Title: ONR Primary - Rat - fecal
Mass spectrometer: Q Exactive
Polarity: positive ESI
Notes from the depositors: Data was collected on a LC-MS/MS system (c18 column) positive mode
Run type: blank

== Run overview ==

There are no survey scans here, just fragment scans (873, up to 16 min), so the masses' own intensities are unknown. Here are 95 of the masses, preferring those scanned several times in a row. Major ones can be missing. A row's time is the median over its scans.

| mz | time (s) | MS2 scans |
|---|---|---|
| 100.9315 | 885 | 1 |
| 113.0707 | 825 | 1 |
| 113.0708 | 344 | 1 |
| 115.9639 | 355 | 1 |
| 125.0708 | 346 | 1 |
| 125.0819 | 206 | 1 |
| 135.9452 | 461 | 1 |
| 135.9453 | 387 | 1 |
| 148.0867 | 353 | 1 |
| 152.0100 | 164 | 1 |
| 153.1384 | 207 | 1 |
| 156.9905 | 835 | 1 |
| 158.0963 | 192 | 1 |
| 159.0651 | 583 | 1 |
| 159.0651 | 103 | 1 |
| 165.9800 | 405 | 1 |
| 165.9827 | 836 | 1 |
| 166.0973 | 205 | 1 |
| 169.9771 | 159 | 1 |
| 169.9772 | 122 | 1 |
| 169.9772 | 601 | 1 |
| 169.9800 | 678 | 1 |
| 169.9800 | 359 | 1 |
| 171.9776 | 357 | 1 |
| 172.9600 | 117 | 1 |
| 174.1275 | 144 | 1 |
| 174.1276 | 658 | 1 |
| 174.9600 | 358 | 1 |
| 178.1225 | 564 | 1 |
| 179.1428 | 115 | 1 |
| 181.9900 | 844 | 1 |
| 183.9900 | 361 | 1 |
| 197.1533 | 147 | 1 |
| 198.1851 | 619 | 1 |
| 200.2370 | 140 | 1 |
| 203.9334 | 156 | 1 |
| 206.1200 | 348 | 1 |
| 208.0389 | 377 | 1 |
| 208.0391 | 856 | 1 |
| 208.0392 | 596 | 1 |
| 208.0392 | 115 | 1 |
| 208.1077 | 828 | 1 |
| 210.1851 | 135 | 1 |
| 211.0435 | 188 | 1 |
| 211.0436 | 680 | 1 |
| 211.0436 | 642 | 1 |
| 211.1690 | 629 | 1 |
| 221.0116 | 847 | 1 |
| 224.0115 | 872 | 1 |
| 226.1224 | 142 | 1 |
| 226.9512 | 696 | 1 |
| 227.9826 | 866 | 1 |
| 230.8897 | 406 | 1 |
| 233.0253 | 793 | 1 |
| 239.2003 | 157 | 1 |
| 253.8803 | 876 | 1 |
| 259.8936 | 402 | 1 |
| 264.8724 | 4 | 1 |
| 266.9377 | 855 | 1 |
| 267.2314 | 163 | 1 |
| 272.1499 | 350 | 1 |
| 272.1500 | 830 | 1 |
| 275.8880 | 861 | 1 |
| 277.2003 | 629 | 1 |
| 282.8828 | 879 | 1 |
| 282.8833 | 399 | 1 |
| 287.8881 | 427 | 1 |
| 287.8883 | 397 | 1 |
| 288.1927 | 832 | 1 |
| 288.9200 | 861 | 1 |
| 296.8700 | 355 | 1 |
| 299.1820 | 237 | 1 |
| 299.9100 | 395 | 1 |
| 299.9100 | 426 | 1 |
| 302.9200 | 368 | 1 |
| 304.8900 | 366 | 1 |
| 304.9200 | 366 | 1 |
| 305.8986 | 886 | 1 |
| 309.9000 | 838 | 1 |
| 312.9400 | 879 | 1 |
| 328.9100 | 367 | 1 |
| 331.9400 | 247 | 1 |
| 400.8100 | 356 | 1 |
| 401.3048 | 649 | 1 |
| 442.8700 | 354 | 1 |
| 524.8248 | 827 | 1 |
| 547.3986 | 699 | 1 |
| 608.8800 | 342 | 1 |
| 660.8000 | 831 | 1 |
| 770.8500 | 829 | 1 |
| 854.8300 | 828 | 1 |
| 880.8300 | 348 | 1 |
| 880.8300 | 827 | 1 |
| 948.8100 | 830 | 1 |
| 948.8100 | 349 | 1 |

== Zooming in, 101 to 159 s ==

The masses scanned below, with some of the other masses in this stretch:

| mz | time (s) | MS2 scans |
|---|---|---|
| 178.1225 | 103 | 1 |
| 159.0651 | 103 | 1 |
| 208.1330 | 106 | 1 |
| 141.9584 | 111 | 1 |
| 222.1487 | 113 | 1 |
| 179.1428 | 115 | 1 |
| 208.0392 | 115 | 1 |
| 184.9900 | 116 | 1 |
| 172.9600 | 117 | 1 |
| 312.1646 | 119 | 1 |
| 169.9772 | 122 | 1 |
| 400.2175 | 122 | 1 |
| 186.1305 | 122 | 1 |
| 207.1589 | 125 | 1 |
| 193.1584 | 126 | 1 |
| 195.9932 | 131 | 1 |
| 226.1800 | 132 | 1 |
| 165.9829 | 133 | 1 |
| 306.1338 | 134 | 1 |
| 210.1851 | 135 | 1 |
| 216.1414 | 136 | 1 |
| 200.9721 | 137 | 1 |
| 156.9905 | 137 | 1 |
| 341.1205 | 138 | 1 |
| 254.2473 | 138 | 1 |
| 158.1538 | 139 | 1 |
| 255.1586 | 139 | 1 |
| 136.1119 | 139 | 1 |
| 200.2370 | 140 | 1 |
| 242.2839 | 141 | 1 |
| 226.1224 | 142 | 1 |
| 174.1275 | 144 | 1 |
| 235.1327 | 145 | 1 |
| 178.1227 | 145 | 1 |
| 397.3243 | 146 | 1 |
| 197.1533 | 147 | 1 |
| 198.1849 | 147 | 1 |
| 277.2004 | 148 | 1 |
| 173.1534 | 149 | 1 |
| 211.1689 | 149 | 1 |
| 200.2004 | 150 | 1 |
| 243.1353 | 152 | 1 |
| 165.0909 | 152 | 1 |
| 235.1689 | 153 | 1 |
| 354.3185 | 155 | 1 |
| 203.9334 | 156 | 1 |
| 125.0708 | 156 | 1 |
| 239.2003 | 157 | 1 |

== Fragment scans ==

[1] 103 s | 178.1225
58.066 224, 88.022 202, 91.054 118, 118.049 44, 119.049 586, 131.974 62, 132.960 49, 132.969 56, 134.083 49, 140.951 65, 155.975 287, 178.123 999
Assigned ions: 119.049 C8H7O+, 91.054 C7H7+, 58.066 C3H8N+. Ion formula C11H16NO+; adduct and structure open.
Possible structures for C11H16NO [M]+ (probability): trimethyl(phenacyl)azanium, C[N+](C)(C)CC(=O)c1ccccc1: 0.23; (3-formylphenyl)methyl-trimethylazanium, C[N+](C)(C)Cc1cccc(C=O)c1: 0.18; (2-formylphenyl)methyl-trimethylazanium, C[N+](C)(C)Cc1ccccc1C=O: 0.17; (4-formylphenyl)methyl-trimethylazanium, C[N+](C)(C)Cc1ccc(C=O)cc1: 0.04; something else: 0.38

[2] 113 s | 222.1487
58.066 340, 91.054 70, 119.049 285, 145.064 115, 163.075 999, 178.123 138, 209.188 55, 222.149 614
Assigned product ions: 178.123 C11H16NO+, 163.075 C10H11O2+, 119.049 C8H7O+, 58.066 C3H8N+. Ion formula C13H20NO2+; adduct and structure open.

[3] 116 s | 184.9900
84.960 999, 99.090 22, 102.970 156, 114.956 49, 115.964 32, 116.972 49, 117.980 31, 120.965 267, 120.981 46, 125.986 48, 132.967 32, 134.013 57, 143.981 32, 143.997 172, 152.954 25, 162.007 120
Likely inorganic or metal-containing ion.

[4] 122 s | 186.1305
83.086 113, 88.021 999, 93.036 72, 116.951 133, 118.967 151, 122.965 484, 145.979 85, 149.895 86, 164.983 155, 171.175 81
No confident match or formula.

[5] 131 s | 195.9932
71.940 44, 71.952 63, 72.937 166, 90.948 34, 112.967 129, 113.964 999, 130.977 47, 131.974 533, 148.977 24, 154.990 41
Likely inorganic or metal-containing ion.

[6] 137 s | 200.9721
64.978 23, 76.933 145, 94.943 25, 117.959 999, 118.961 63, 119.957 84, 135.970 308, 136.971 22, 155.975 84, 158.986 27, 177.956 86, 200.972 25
Likely inorganic or metal-containing ion.

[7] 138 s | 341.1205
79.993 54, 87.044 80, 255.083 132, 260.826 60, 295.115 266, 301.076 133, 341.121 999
Losses from the precursor: CH2O2 to 295.115.

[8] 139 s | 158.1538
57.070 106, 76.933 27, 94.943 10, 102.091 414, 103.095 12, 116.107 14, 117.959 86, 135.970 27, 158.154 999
Peaks explained: 102.091 C5H12NO+, 57.070 C4H9+. Ion C9H20NO+, likely [M+H]+ of C9H19NO; structure open.

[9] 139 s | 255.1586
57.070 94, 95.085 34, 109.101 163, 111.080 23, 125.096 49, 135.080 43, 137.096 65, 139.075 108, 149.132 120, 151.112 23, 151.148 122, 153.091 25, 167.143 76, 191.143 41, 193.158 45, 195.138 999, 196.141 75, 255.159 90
Assigned product ions: 195.138 C12H19O2+, 109.101 C8H13+. Ion C14H23O4+, likely [M+H]+ of C14H22O4; structure open.

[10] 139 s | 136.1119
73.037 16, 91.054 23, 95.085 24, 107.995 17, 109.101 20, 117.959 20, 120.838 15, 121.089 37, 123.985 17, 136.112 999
Fragment formulas: 109.101 C8H13+, 95.085 C7H11+, 91.054 C7H7+. Ion formula C9H14N+; adduct and structure open.

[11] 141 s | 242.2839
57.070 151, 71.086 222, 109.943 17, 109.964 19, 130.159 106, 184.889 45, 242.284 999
Ion formula C16H36N+; adduct and structure open. Class: Organonitrogen compounds.

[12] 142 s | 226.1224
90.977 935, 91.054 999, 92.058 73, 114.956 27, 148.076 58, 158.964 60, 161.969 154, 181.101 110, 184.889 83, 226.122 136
Ion formula C15H16NO+; adduct and structure open.

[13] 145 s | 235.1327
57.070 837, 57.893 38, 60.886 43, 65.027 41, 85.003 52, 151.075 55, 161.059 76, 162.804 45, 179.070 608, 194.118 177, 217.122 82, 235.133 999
Fragments: 217.122 C14H17O2+, 179.070 C10H11O3+, 161.059 C10H9O2+, 57.070 C4H9+. Ion formula C14H19O3+; adduct and structure open.

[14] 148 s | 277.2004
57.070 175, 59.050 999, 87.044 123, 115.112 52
Fragments: 115.112 C7H15O+, 87.044 C4H7O2+, 59.050 C3H7O+, 57.070 C4H9+. Ion C14H29O5+, likely [M+H]+ of C14H28O5; structure open.

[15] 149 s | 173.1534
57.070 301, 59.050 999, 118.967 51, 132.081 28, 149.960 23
Assigned ions: 59.050 C3H7O+, 57.070 C4H9+. Ion C10H21O2+, likely [M+H]+ of C10H20O2; structure open.
Possible structures for C10H20O2 [M+H]+ (probability): Heptanal propyleneglycol acetal, CCCCCCC1OCC(C)O1: 0.25; something else: 0.75

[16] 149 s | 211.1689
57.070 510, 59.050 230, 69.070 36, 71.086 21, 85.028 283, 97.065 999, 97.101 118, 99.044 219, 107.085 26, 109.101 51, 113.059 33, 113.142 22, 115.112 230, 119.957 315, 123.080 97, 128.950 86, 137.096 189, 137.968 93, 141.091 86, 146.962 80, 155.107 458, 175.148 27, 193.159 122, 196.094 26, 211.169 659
Peaks explained: 155.107 C9H15O2+, 97.065 C6H9O+, 85.028 C4H5O2+, 57.070 C4H9+. Ion formula C13H23O2+; adduct and structure open. Class: Organooxygen compounds.

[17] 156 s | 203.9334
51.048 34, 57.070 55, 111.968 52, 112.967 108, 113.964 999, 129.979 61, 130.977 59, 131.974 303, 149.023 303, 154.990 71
Likely inorganic or metal-containing ion.

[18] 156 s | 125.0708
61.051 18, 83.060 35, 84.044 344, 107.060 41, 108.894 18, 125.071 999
Peaks explained: 107.060 C6H7N2+, 84.044 C4H6NO+. Ion formula C6H9N2O+; adduct and structure open.

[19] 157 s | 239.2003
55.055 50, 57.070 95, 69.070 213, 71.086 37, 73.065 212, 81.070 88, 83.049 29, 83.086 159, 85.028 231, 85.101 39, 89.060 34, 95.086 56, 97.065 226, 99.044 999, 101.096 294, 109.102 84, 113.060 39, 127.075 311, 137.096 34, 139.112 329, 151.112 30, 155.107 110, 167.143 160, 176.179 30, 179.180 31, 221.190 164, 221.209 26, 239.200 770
Fragments: 139.112 C9H15O+, 99.044 C5H7O2+. Ion formula C15H27O2+; adduct and structure open.

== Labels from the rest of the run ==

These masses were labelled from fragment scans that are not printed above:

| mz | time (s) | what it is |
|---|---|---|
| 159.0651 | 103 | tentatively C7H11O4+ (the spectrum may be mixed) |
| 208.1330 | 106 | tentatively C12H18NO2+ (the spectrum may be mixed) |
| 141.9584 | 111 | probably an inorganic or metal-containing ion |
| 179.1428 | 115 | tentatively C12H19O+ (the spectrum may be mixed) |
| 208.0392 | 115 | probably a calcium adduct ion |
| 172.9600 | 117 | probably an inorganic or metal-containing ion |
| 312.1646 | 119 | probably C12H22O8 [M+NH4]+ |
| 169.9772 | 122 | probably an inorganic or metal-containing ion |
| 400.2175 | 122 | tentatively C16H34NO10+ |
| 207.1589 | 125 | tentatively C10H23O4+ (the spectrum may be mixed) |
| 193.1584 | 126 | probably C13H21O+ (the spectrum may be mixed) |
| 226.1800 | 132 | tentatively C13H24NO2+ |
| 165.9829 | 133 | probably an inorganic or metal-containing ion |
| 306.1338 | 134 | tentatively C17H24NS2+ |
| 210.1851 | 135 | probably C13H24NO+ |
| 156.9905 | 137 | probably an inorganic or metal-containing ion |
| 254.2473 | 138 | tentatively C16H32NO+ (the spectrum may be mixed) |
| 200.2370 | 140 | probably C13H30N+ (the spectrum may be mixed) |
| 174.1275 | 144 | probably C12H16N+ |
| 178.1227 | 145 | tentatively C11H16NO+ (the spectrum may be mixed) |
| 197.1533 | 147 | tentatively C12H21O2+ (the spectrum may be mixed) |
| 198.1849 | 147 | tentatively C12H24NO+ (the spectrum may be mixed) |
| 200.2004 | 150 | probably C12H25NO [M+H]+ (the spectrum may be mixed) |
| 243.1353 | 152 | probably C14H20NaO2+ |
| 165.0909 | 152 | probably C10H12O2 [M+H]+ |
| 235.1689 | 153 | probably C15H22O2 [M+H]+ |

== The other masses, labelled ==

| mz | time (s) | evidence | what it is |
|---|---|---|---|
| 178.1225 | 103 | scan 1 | C11H16NO+ |
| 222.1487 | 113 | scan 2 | C13H20NO2+ |
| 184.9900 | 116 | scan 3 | probably an inorganic or metal-containing ion |
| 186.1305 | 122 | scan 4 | unknown |
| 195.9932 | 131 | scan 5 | probably an inorganic or metal-containing ion |
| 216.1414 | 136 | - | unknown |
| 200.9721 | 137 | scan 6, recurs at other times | probably an inorganic or metal-containing ion (perhaps background, or a peak's tail) |
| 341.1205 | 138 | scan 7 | unknown |
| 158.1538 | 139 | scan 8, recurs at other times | probably C9H19NO [M+H]+ (perhaps background, or a peak's tail) |
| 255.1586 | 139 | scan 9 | probably C14H22O4 [M+H]+ |
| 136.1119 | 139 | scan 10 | C9H14N+ |
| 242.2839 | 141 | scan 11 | C16H36N+ |
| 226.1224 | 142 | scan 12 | C15H16NO+ |
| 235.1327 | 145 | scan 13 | C14H19O3+ |
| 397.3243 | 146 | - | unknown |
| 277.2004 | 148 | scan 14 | probably C14H28O5 [M+H]+ |
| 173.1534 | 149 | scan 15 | probably C10H20O2 [M+H]+ |
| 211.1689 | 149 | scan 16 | C13H23O2+ |
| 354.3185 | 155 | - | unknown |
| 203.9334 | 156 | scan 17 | probably an inorganic or metal-containing ion |
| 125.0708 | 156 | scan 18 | C6H9N2O+ |
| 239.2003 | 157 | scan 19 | C15H27O2+ |